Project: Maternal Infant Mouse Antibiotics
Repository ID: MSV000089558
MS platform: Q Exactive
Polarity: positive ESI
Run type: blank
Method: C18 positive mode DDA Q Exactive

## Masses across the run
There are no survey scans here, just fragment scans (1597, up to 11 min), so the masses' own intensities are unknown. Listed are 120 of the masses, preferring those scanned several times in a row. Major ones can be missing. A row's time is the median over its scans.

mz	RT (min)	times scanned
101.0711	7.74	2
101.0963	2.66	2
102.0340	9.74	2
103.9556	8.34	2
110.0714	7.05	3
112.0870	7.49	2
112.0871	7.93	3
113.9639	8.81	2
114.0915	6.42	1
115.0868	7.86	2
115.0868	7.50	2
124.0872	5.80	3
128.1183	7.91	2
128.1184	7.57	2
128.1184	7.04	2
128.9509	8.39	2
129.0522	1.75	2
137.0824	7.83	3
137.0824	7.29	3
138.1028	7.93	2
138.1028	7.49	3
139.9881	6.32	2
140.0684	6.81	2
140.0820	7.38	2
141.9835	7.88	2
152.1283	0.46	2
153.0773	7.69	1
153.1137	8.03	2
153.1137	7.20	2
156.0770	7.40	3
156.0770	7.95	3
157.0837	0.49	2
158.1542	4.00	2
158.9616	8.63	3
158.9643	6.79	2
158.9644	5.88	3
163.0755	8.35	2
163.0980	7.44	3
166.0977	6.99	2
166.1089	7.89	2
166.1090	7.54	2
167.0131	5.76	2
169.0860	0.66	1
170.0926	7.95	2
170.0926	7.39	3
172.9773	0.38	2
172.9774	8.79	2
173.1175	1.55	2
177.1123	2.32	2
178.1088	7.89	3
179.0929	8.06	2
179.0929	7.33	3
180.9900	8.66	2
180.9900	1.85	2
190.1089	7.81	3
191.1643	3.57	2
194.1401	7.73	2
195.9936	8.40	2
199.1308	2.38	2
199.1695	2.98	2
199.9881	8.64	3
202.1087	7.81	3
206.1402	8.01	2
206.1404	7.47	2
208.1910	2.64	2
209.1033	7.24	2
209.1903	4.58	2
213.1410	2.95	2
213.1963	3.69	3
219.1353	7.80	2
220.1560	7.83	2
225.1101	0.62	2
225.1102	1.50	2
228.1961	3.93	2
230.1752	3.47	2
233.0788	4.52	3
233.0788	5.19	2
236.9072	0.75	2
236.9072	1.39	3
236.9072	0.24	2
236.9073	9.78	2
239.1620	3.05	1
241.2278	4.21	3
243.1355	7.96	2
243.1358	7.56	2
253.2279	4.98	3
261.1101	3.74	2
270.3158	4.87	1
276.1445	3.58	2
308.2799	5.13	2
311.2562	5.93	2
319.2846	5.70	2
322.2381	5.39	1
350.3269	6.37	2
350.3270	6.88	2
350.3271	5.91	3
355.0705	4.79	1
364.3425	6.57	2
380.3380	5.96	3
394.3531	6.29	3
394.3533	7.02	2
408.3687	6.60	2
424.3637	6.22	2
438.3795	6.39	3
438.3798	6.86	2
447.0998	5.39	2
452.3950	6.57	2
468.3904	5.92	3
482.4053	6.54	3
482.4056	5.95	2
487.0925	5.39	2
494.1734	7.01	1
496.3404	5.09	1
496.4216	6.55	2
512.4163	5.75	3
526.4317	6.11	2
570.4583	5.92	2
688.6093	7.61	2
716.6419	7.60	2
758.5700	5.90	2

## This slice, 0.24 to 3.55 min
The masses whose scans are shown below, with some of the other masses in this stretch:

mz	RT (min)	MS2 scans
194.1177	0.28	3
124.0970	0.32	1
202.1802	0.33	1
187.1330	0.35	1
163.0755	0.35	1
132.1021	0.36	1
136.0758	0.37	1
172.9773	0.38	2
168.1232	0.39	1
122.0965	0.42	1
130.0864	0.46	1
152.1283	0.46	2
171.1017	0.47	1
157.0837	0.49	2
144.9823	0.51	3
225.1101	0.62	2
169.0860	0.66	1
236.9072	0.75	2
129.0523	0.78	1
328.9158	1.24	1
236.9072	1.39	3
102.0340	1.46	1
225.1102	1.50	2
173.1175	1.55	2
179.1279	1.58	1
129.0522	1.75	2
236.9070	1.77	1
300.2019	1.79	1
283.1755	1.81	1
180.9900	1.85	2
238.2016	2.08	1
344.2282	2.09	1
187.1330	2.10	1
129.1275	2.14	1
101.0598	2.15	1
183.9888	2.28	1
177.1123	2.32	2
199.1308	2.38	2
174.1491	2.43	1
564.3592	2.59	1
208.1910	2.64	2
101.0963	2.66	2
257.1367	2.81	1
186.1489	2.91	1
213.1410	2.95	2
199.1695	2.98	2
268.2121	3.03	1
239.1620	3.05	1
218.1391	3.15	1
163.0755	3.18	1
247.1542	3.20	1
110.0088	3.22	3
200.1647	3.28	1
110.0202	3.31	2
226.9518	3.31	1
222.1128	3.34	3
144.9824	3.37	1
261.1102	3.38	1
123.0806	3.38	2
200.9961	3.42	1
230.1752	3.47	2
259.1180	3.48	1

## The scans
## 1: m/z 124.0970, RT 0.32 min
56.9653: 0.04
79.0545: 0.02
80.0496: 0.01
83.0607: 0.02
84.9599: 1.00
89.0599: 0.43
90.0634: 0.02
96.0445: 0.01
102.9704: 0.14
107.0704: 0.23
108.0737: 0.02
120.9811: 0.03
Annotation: Composition C4H14NO3+; not identified further. Much of the strong signal is not assigned to this ion.

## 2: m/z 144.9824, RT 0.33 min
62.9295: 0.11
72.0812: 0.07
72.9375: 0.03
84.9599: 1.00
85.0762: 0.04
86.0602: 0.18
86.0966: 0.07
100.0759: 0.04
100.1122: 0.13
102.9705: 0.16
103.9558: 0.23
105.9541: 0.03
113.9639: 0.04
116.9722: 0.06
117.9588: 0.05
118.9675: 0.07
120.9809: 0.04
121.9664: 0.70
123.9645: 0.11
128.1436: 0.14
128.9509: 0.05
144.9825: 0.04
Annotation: Reads as inorganic or metal-containing ion. Confidence 0.80.

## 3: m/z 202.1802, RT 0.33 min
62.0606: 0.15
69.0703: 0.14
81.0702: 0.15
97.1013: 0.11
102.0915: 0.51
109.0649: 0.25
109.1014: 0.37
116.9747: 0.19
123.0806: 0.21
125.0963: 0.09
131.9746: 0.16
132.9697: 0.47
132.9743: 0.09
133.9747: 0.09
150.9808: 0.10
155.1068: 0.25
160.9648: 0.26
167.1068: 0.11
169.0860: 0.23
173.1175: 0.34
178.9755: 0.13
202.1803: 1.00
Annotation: Ion formula probably C11H24NO2+.

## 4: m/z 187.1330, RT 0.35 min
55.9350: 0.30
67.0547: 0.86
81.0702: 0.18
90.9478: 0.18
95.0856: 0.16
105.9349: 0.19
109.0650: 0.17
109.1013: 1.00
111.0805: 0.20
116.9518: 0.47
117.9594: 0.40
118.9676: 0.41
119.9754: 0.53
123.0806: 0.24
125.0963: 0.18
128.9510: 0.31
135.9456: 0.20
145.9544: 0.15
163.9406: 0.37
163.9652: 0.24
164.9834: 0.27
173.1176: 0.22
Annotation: Ion C10H19O3+, likely [M+H]+ of C10H18O3; structure open. Much of the strong signal is not assigned to this ion.

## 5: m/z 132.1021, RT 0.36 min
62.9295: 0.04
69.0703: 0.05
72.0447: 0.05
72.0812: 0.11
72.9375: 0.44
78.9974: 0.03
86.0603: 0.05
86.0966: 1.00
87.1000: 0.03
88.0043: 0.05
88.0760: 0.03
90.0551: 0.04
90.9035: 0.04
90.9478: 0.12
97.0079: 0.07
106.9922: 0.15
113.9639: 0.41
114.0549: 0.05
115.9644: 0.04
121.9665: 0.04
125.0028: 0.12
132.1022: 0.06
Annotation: Ion C6H14NO2+, likely [M+H]+ of C6H13NO2; structure open.

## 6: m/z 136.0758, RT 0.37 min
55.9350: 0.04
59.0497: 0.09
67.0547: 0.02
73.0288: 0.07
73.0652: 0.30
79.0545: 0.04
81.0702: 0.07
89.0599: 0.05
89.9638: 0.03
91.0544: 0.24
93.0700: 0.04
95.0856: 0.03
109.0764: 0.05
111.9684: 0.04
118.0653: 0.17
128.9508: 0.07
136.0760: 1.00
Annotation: Composition C8H10NO+; not identified further.

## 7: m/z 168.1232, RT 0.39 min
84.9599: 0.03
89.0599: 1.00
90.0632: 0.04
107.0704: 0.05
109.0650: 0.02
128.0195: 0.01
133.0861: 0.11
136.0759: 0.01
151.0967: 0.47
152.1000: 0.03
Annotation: [M+NH4]+ of C6H14O4, probably Triethylene glycol, OCCOCCOCCO. Confidence 0.79.
Chance of each structure for C6H14O4 [M+NH4]+: Triethylene glycol, OCCOCCOCCO (0.79) | something else (0.21)
Peak assignments: m/z 151.0967 C6H15O4+ | m/z 133.0861 C6H13O3+ | m/z 107.0704 C4H11O3+ from *OCCOCCO | m/z 89.0599 C4H9O2+ from *CCOCCO

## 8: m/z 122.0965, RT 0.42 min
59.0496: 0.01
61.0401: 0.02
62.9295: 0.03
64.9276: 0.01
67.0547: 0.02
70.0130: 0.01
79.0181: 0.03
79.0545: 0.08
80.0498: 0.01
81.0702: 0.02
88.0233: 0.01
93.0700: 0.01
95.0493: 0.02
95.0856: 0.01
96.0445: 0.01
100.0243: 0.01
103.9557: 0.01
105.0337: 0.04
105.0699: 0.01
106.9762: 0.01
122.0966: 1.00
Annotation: Composition C8H12N+; not identified further. This scan alone may not settle the call.

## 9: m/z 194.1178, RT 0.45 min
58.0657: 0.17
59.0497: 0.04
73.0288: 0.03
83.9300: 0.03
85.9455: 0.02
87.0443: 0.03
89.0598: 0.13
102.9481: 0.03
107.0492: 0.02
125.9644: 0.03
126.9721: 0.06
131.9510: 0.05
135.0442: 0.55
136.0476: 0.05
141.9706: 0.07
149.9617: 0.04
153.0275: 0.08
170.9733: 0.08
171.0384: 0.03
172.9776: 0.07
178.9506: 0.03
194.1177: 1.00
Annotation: Ion formula probably C11H16NO2+. Confidence 0.66.
Chance of each structure for C11H16NO2 [M]+: (3-carboxyphenyl)methyl-trimethylazanium, C[N+](C)(C)Cc1cccc(C(=O)O)c1 (0.36) | (4-carboxyphenyl)methyl-trimethylazanium, C[N+](C)(C)Cc1ccc(C(=O)O)cc1 (0.05) | something else (0.59)
Peak assignments: m/z 194.1177 precursor | m/z 135.0442 C8H7O2+ | m/z 107.0492 C7H7O+ | m/z 87.0443 C4H7O2+ | m/z 73.0288 C3H5O2+ | m/z 59.0497 C3H7O+ | m/z 58.0657 C3H8N+

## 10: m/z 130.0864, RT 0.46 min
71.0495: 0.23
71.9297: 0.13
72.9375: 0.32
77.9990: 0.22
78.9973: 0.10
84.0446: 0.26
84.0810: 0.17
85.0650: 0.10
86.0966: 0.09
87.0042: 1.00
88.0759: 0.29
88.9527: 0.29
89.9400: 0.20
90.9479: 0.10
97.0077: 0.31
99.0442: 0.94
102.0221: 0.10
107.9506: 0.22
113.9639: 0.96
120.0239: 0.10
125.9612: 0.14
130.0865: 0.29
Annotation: Ion C6H12NO2+, likely [M+H]+ of C6H11NO2; structure open. Much of the strong signal is not assigned to this ion.

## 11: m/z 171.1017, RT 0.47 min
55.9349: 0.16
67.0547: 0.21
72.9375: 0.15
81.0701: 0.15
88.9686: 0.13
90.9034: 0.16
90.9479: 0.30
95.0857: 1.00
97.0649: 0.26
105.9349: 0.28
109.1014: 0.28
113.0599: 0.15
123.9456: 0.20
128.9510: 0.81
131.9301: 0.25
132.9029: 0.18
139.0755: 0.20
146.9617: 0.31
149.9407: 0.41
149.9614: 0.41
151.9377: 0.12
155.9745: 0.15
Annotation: Ion formula probably C9H15O3+. This scan alone may not settle the call. Much of the strong signal is not assigned to this ion.

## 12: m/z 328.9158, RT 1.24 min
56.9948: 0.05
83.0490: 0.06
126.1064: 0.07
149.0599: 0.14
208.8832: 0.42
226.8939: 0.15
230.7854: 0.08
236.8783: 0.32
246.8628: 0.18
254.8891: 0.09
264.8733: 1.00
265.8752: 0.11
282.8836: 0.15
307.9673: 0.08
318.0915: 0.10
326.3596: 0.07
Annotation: Reads as inorganic or metal-containing ion. Confidence 0.80.

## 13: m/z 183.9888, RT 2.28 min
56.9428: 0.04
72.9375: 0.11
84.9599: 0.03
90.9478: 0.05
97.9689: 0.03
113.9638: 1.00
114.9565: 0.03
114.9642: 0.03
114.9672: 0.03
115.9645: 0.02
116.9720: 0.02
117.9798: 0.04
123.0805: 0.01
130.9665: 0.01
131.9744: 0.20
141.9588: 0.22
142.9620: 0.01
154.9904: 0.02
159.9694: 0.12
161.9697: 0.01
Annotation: Reads as inorganic or metal-containing ion. Confidence 0.80.

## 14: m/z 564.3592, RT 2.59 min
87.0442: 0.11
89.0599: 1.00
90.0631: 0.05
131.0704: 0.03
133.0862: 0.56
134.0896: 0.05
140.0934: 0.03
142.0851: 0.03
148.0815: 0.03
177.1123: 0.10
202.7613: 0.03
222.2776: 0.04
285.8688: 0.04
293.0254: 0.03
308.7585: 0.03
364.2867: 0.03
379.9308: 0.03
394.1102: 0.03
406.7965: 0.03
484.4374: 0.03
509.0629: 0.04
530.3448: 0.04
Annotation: [M+NH4]+ of C24H50O13, probably dodecaethylene glycol, OCCOCCOCCOCCOCCOCCOCCOCCOCCOCCOCCOCCO. This scan alone may not settle the call. Confidence 0.77.
Chance of each structure for C24H50O13 [M+NH4]+: dodecaethylene glycol, OCCOCCOCCOCCOCCOCCOCCOCCOCCOCCOCCOCCO (0.77) | something else (0.23)
Peak assignments: m/z 177.1123 C8H17O4+ from *CCOCCOCCOCCO | m/z 133.0862 C6H13O3+ from *CCOCCOCCO | m/z 89.0599 C4H9O2+ from *CCOCCO | m/z 87.0442 C4H7O2+

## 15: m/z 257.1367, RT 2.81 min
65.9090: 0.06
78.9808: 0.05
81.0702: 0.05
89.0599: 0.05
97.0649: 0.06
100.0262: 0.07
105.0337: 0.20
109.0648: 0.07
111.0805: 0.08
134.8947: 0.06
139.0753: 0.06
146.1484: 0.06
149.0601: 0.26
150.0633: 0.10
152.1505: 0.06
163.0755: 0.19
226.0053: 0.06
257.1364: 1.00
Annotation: By mass alone: 111.0805 C7H11O+, 109.0648 C7H9O+, 97.0649 C6H9O+, 89.0599 C4H9O2+, 81.0702 C6H9+.

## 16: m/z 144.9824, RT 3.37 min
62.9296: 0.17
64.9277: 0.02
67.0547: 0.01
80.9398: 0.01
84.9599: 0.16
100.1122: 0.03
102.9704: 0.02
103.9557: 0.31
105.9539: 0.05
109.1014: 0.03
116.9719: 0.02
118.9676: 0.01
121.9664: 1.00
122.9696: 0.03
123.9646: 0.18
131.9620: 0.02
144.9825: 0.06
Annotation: Reads as inorganic or metal-containing ion. Confidence 0.80.

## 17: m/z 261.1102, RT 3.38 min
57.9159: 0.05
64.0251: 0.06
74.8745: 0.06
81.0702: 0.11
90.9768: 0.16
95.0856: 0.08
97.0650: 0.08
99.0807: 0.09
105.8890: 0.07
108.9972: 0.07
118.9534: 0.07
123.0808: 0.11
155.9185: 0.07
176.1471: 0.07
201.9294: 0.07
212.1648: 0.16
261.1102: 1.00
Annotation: Ion formula probably C13H18NaO4+. This ion alone may not settle the call.

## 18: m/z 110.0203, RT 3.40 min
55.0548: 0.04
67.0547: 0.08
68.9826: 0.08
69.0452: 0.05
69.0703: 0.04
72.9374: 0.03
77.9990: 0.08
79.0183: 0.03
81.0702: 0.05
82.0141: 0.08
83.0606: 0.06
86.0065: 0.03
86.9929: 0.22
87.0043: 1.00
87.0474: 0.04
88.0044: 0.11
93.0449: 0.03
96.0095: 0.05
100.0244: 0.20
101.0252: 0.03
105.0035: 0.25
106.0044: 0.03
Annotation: Reads as inorganic or metal-containing ion. Confidence 0.65.

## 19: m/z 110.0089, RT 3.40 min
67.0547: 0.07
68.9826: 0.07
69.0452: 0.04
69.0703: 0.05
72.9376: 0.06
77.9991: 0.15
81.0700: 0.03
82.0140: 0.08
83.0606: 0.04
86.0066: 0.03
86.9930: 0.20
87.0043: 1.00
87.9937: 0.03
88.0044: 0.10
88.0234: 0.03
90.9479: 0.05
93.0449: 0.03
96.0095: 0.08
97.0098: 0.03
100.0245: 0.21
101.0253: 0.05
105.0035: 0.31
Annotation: Probably not a sample metabolite as such: magnesium adduct ion, MgC3H4NO2+. Confidence 0.94.

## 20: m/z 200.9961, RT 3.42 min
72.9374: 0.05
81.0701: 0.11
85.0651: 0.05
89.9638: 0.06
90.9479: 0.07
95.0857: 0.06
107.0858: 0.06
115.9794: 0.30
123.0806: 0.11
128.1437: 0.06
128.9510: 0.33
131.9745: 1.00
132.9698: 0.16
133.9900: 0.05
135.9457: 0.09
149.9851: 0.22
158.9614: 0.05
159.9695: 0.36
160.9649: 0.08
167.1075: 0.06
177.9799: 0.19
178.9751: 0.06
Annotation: Reads as inorganic or metal-containing ion. Confidence 0.80.

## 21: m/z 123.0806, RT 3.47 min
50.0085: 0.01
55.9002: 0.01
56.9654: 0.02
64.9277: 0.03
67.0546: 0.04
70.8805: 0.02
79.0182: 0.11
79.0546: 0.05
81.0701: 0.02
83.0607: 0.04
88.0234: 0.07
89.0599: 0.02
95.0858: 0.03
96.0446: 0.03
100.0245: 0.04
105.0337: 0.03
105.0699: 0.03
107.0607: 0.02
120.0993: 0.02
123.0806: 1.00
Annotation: Ion C8H11O+, likely [M+H]+ of C8H10O; structure open.

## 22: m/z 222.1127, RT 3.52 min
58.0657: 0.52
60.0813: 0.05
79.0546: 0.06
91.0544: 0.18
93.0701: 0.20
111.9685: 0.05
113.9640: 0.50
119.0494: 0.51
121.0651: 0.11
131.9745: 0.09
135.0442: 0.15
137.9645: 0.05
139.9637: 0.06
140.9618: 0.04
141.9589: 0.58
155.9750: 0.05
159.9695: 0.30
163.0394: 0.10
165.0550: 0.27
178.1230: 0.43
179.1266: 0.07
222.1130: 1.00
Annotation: Ion formula probably C12H16NO3+. Confidence 0.85.
Peak assignments: m/z 222.1130 precursor | m/z 178.1230 C11H16NO+ | m/z 165.0550 C9H9O3+ | m/z 163.0394 C9H7O3+ | m/z 135.0442 C8H7O2+ | m/z 121.0651 C8H9O+ | m/z 119.0494 C8H7O+ | m/z 93.0701 C7H9+ | m/z 91.0544 C7H7+ | m/z 79.0546 C6H7+ | m/z 60.0813 C3H10N+ | m/z 58.0657 C3H8N+

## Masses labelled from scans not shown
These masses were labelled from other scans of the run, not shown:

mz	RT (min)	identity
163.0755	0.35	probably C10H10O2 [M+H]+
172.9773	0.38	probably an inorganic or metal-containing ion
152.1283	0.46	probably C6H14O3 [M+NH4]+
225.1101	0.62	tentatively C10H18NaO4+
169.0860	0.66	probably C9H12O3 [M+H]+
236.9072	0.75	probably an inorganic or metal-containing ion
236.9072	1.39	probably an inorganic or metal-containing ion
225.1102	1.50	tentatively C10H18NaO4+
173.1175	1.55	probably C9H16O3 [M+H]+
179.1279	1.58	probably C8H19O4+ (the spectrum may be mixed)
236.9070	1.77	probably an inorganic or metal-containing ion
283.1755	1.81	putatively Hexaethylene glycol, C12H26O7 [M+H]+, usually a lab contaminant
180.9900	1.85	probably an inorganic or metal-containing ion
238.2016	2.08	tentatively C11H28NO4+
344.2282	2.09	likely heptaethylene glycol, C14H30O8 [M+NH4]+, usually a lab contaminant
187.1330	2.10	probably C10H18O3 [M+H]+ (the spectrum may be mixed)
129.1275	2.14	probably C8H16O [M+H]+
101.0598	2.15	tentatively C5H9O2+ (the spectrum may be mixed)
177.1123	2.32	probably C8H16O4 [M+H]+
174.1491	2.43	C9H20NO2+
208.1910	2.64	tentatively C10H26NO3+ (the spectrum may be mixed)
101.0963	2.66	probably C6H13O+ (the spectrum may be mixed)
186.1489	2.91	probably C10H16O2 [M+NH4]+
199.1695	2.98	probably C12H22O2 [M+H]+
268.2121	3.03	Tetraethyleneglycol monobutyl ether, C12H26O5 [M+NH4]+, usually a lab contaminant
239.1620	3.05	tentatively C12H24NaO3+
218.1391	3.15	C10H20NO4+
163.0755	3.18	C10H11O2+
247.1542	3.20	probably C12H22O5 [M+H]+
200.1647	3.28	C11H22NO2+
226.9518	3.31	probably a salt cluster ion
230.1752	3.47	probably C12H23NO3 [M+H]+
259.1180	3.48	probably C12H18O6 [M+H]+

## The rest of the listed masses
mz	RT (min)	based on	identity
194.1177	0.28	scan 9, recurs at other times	tentatively C11H16NO2+ (perhaps background, or a peak's tail)
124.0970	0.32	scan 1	probably C4H14NO3+ (the spectrum may be mixed)
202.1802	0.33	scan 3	tentatively C11H24NO2+
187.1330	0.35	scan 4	probably C10H18O3 [M+H]+ (the spectrum may be mixed)
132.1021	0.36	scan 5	probably C6H13NO2 [M+H]+
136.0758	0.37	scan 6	probably C8H10NO+
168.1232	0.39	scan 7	likely Triethylene glycol, C6H14O4 [M+NH4]+, usually a lab contaminant
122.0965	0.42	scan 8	probably C8H12N+
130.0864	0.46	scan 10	probably C6H11NO2 [M+H]+ (the spectrum may be mixed)
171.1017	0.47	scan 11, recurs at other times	tentatively C9H15O3+ (the spectrum may be mixed) (perhaps background, or a peak's tail)
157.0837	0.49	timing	probably [M+Na]+ of the molecule that gives 152.1283 (C6H14O3)
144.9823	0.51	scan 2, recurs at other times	probably an inorganic or metal-containing ion (perhaps background, or a peak's tail)
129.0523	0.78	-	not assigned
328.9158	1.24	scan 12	probably an inorganic or metal-containing ion
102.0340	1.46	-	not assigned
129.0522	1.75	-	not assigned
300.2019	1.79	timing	probably [M+NH4]+ of the molecule that gives 283.1755 (putatively Hexaethylene glycol), usually a lab contaminant
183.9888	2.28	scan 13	probably an inorganic or metal-containing ion
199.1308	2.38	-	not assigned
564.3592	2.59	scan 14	likely dodecaethylene glycol, C24H50O13 [M+NH4]+, usually a lab contaminant
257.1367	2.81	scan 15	not assigned
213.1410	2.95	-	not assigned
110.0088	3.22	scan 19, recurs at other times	probably a magnesium adduct ion (perhaps background, or a peak's tail)
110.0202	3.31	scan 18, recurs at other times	probably an inorganic or metal-containing ion (perhaps background, or a peak's tail)
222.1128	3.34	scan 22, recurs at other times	tentatively C12H16NO3+ (perhaps background, or a peak's tail)
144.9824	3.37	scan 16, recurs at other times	probably an inorganic or metal-containing ion (perhaps background, or a peak's tail)
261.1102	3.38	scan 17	tentatively C13H18NaO4+
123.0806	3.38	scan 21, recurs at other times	probably C8H10O [M+H]+ (perhaps background, or a peak's tail)
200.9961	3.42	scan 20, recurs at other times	probably an inorganic or metal-containing ion (perhaps background, or a peak's tail)

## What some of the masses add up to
- At 0.46 min, 2 masses probably come from one molecule, C6H14O3: 152.1283 [M+NH4]+ and 157.0837 [M+Na]+.
- At 1.81 min, 2 masses probably come from one molecule, putatively Hexaethylene glycol (C12H26O7), usually a lab contaminant: 283.1755 [M+H]+ and 300.2019 [M+NH4]+.